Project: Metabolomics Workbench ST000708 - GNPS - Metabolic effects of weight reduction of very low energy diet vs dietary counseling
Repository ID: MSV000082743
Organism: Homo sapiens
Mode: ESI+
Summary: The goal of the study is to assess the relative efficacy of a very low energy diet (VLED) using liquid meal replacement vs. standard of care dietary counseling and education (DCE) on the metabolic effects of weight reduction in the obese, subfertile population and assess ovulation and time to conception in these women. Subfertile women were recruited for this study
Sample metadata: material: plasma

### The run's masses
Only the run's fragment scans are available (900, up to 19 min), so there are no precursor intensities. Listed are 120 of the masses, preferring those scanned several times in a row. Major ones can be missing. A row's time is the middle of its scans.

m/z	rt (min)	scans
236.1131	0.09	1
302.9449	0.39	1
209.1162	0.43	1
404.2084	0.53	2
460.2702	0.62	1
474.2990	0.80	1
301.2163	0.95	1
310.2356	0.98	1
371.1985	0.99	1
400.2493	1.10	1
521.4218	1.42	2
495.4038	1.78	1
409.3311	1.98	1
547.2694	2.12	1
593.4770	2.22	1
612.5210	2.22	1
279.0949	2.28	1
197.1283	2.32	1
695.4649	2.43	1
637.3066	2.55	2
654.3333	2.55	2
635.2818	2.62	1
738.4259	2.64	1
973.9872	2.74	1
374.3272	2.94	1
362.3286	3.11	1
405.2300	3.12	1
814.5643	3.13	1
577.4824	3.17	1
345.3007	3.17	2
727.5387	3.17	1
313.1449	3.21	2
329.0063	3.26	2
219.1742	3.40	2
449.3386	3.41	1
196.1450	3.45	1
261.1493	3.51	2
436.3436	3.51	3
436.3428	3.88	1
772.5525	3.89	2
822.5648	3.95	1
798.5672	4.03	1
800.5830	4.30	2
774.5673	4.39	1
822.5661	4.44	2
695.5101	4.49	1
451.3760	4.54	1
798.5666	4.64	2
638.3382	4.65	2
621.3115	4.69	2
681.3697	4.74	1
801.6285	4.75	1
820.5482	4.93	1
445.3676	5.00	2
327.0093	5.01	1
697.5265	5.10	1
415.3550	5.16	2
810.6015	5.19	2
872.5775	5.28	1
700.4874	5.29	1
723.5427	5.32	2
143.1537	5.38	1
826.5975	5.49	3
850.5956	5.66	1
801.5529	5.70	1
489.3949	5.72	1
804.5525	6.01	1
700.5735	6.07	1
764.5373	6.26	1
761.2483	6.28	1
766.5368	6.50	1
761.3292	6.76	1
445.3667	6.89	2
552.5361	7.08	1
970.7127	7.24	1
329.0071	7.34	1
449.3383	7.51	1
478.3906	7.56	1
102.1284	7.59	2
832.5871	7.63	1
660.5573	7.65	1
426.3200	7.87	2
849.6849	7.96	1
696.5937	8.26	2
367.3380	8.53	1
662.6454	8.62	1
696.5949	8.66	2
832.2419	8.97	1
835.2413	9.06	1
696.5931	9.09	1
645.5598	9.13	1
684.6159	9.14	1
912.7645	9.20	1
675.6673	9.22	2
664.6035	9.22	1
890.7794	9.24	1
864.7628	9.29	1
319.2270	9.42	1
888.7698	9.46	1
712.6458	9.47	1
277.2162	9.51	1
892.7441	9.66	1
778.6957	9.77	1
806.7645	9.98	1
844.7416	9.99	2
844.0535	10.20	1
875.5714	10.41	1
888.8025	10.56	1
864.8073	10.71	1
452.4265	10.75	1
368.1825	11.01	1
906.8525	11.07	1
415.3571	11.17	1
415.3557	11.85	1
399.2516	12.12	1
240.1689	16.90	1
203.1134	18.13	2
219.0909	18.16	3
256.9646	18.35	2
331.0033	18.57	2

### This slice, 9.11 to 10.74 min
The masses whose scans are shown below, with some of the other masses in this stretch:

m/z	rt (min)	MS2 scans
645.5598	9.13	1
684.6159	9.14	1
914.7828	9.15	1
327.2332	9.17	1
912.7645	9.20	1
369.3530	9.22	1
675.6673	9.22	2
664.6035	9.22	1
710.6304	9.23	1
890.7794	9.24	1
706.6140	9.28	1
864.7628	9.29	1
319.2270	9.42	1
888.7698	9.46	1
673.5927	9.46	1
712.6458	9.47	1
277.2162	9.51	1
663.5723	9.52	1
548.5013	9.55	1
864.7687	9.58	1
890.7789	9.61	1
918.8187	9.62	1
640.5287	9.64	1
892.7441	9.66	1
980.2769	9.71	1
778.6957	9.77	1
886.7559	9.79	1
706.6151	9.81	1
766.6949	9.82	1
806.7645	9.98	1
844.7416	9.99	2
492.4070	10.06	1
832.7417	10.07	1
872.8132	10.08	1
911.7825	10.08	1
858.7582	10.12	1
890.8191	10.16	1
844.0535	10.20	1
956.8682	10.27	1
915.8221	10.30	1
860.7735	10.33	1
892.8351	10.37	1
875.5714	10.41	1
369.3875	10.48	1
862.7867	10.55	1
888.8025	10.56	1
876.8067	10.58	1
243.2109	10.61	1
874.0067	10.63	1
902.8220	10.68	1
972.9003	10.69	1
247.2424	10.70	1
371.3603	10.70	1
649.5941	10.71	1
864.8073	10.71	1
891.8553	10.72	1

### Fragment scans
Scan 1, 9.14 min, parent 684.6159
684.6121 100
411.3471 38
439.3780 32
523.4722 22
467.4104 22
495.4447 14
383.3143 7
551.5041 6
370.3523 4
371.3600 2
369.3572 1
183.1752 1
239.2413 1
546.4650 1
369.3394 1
triacylglycerol; TG 38:0; C41H78O6; [M+NH4]+. Sum composition; the individual chains are not resolved.
Peak formulas, by exact mass:
- 383.3143 C23H43O4+
- 411.3471 C25H47O4+
- 439.3780 C27H51O4+
- 467.4104 C29H55O4+
- 523.4722 C33H63O4+
- 551.5041 C35H67O4+
- 684.6121 C41H82NO6+ (precursor)

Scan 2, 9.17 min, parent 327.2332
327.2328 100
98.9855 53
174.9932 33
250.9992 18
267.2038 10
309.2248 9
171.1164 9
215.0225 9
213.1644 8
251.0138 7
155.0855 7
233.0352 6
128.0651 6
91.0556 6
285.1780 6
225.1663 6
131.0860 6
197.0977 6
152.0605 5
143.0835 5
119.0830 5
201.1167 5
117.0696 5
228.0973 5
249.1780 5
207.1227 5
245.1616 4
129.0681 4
Ion formula probably C22H31O2+.

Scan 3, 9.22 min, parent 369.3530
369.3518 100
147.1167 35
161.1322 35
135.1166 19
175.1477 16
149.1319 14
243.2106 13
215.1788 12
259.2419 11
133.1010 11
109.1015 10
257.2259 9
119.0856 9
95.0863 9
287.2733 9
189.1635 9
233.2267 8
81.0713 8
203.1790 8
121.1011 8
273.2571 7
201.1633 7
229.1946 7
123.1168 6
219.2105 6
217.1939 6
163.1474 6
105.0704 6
Composition C27H45+; not identified further. Estimated probability 1.00.
Peak formulas, by exact mass:
- 95.0863 C7H11+
- 105.0704 C8H9+
- 109.1015 C8H13+
- 119.0856 C9H11+
- 121.1011 C9H13+
- 123.1168 C9H15+
- 133.1010 C10H13+
- 135.1166 C10H15+
- 147.1167 C11H15+
- 149.1319 C11H17+
- 161.1322 C12H17+
- 163.1474 C12H19+
- 175.1477 C13H19+
- 189.1635 C14H21+
- 201.1633 C15H21+
- 203.1790 C15H23+
- 215.1788 C16H23+
- 217.1939 C16H25+
- 219.2105 C16H27+
- 229.1946 C17H25+
- 233.2267 C17H29+
- 243.2106 C18H27+
- 257.2259 C19H29+
- 259.2419 C19H31+
- 273.2571 C20H33+ loss of C7H12
- 287.2733 C21H35+ loss of C6H10
- 369.3518 C27H45+ (precursor)

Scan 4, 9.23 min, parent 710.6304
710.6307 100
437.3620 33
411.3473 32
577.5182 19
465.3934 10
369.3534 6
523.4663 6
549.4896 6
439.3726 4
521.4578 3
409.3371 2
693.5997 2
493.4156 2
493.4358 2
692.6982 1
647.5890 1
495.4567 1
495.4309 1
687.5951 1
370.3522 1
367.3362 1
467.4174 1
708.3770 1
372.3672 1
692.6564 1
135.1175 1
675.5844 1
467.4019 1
triacylglycerol; TG 40:1; C43H80O6; [M+NH4]+. Only the total of carbons and double bonds is known.
Peak formulas, by exact mass:
- 369.3534 C27H45+
- 411.3473 C25H47O4+
- 437.3620 C27H49O4+
- 465.3934 C29H53O4+
- 521.4578 C33H61O4+
- 549.4896 C35H65O4+
- 577.5182 C37H69O4+
- 693.5997 C43H81O6+ loss of NH3
- 710.6307 C43H84NO6+ (precursor)

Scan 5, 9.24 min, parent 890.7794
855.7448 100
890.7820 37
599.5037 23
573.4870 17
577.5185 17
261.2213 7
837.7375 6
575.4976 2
Likely formula C55H100O7 ([M+NH4]+, ion C55H104NO7+). Estimated probability 0.99. Class: Glycerolipids.
Peak formulas, by exact mass:
- 261.2213 C18H29O+
- 573.4870 C37H65O4+
- 577.5185 C37H69O4+
- 837.7375 C55H97O5+ loss of 2 H2O + NH3
- 855.7448 C55H99O6+ loss of H2O + NH3
- 890.7820 C55H104NO7+ (precursor)

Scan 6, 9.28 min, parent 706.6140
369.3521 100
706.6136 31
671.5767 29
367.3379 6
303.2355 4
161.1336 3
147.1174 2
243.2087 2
Lipid CE 20:4;O (C47H76O3, [M+NH4]+); chains and positions are not fixed. Estimated probability 0.99.
Peak formulas, by exact mass:
- 367.3379 C27H43+
- 369.3521 C27H45+
- 671.5767 C47H75O2+ loss of H2O + NH3
- 706.6136 C47H80NO3+ (precursor)

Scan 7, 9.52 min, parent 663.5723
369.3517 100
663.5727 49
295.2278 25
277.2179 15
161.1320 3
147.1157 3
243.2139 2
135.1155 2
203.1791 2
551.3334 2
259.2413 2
Likely formula C45H74O3 ([M+H]+, ion C45H75O3+). Estimated probability 1.00. Class: Steroids and steroid derivatives.
Candidates for C45H74O3 [M+H]+, with the chance of each:
- CCCCCc1oc(CCCCCCC(=O)OC2CCC3(C)C(=CCC4C3CCC3(C)C(C(C)CCCC(C)C)CCC43)C2)c(C)c1C, p=0.14
- none of these, p=0.86
Peak formulas, by exact mass:
- 277.2179 C18H29O2+
- 295.2278 C18H31O3+
- 369.3517 C27H45+
- 663.5727 C45H75O3+ (precursor)

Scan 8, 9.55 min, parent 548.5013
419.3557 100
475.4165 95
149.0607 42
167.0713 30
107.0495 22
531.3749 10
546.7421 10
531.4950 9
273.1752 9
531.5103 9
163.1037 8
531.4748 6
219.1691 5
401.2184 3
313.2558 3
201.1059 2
Fragments with one fitting formula: 167.0713 C9H11O3+, 107.0495 C7H7O+. Formula: undetermined. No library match.

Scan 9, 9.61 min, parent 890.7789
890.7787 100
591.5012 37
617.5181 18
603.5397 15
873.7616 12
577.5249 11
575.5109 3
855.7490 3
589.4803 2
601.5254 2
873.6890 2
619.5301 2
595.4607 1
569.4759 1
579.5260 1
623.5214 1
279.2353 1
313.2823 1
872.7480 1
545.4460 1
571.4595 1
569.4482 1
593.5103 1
Ion formula probably C55H104NO7+. Estimated probability 0.88.
Peak formulas, by exact mass:
- 589.4803 C37H65O5+
- 591.5012 C37H67O5+
- 595.4607 C35H63O7+
- 617.5181 C39H69O5+
- 619.5301 C39H71O5+
- 855.7490 C55H99O6+ loss of H2O + NH3
- 890.7787 C55H104NO7+ (precursor)

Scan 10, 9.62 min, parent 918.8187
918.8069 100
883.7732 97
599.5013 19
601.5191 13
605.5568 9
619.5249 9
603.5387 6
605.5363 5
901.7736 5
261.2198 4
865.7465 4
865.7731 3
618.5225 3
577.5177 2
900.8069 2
Ion formula probably C57H108NO7+.
Peak formulas, by exact mass:
- 261.2198 C18H29O+
- 601.5191 C39H69O4+
- 603.5387 C39H71O4+
- 605.5363 C35H73O7+
- 883.7732 C57H103O6+ loss of H2O + NH3
- 918.8069 C57H108NO7+ (precursor)

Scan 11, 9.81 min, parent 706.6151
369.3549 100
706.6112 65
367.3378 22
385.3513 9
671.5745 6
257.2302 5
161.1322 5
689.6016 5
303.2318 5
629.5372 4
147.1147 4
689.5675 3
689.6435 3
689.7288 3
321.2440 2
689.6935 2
Composition C47H80NO3+; not identified further. A better scan would help confirm this.

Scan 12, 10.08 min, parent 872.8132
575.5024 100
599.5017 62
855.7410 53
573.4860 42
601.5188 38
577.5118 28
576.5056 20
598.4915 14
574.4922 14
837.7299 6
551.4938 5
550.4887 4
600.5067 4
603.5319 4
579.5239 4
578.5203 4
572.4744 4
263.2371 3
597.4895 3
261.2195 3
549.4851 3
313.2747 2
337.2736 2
Ion formula probably C56H106NO5+. This ion alone may not settle the call.

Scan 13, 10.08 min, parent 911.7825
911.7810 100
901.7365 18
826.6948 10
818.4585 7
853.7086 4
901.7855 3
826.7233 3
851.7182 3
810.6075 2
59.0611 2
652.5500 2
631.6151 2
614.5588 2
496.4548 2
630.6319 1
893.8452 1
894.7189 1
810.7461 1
Ion formula probably C57H103N2O6+. This ion alone may not settle the call.

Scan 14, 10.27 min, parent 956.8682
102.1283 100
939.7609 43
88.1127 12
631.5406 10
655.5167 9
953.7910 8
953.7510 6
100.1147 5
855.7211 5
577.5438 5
Ion formula probably C61H114NO6+. A better scan would help confirm this. Estimated probability 0.70.

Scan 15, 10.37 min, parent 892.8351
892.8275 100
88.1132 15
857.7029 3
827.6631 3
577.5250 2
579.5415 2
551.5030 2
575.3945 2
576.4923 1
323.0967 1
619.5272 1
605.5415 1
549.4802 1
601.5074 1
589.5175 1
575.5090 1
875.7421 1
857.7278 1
Ion formula probably C56H110NO6+. A better scan would help confirm this.

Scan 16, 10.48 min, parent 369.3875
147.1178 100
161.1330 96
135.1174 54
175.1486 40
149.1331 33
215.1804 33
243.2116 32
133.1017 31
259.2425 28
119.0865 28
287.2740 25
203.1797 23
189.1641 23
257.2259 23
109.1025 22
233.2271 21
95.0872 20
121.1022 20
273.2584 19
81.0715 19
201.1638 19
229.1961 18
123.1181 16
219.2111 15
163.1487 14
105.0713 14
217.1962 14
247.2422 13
Fragments with one fitting formula: 163.1487 C12H19+, 161.1330 C12H17+, 149.1331 C11H17+, 147.1178 C11H15+, 135.1174 C10H15+, 133.1017 C10H13+, 121.1022 C9H13+, 119.0865 C9H11+. Formula: undetermined. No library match.

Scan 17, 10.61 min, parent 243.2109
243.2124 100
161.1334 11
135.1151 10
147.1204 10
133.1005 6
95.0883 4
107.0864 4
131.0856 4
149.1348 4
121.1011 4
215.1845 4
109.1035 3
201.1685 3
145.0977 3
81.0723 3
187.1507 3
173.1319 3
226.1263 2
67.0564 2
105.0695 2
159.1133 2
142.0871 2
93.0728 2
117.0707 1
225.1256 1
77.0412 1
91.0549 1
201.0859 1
Ion formula probably C18H27+. A better scan would help confirm this.

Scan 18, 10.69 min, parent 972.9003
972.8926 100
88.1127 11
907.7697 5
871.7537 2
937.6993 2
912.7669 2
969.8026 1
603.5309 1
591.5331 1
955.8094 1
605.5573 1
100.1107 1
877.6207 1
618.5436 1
Ion formula probably C62H118NO6+. A better scan would help confirm this.

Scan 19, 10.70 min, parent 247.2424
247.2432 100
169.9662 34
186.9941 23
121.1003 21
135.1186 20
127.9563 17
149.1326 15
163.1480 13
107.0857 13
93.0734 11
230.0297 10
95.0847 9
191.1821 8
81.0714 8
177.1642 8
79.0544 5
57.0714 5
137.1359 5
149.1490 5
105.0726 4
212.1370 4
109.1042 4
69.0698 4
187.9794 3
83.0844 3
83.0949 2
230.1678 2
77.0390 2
Fragments with one fitting formula: 163.1480 C12H19+, 149.1326 C11H17+, 107.0857 C8H11+, 95.0847 C7H11+, 79.0544 C6H7+, 77.0390 C6H5+, 69.0698 C5H9+. Formula: undetermined. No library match.

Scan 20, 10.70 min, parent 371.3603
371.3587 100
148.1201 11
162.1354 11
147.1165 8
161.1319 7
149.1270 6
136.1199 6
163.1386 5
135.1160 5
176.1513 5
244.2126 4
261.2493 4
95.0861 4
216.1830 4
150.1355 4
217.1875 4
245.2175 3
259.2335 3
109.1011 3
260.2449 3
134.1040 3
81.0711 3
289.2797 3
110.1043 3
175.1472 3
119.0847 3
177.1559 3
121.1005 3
Fragments with one fitting formula: 161.1319 C12H17+, 147.1165 C11H15+, 121.1005 C9H13+, 109.1011 C8H13+, 95.0861 C7H11+. Formula: undetermined. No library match.

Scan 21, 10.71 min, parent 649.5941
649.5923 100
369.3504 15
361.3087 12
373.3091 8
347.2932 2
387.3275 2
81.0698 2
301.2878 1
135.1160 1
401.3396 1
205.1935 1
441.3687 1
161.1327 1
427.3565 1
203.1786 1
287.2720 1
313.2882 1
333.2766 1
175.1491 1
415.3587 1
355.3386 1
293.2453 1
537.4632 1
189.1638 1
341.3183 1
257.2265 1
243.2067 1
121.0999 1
A weak lead: CE 18:2, C45H76O2, [M+H]+. Estimated probability 0.56.
Peak formulas, by exact mass:
- 81.0698 C6H9+
- 135.1160 C10H15+
- 161.1327 C12H17+
- 175.1491 C13H19+
- 189.1638 C14H21+
- 203.1786 C15H23+
- 257.2265 C19H29+
- 287.2720 C21H35+
- 301.2878 C22H37+
- 313.2882 C23H37+
- 341.3183 C25H41+
- 347.2932 C23H39O2+
- 361.3087 C24H41O2+
- 369.3504 C27H45+
- 373.3091 C25H41O2+
- 387.3275 C26H43O2+
- 401.3396 C27H45O2+
- 415.3587 C28H47O2+
- 427.3565 C29H47O2+
- 649.5923 C45H77O2+ (precursor)

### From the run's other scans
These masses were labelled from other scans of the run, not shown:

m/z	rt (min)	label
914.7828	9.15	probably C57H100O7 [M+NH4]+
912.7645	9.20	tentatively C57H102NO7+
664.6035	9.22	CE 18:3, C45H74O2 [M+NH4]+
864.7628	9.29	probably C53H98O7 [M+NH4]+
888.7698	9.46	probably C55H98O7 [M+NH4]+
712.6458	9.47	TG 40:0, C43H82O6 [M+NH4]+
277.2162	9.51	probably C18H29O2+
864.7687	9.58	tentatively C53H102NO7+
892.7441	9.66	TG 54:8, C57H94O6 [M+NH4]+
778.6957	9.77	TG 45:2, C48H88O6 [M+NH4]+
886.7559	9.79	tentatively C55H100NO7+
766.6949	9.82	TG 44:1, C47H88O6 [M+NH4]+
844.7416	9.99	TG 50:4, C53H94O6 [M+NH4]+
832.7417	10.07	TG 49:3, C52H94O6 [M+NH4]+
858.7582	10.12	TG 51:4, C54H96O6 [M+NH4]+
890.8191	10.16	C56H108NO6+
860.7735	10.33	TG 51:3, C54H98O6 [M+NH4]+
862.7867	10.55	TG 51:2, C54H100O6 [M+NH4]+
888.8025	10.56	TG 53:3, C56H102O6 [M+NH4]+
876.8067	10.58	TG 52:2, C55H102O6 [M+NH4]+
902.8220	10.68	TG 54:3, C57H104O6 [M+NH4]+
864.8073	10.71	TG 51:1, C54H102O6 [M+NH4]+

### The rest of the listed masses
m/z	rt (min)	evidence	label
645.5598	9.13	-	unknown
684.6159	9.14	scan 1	TG 38:0, C41H78O6 [M+NH4]+
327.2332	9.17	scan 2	tentatively C22H31O2+
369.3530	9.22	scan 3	C27H45+
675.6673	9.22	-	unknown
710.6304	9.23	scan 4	TG 40:1, C43H80O6 [M+NH4]+
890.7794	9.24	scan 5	probably C55H100O7 [M+NH4]+
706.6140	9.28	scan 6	CE 20:4;O, C47H76O3 [M+NH4]+
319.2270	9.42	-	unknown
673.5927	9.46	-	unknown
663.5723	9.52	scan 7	probably C45H74O3 [M+H]+
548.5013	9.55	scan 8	unknown
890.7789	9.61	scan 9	tentatively C55H104NO7+
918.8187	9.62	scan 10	tentatively C57H108NO7+
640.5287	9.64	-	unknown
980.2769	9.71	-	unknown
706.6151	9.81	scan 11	probably C47H80NO3+
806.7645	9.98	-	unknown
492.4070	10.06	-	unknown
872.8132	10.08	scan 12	tentatively C56H106NO5+
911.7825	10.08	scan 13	tentatively C57H103N2O6+
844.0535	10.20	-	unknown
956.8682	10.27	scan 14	tentatively C61H114NO6+
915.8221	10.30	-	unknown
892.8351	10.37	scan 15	tentatively C56H110NO6+
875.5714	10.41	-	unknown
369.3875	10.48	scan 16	unknown
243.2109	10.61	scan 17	tentatively C18H27+
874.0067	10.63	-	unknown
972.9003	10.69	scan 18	tentatively C62H118NO6+
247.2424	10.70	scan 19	unknown
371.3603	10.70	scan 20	unknown
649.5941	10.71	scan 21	tentatively CE 18:2, C45H76O2 [M+H]+
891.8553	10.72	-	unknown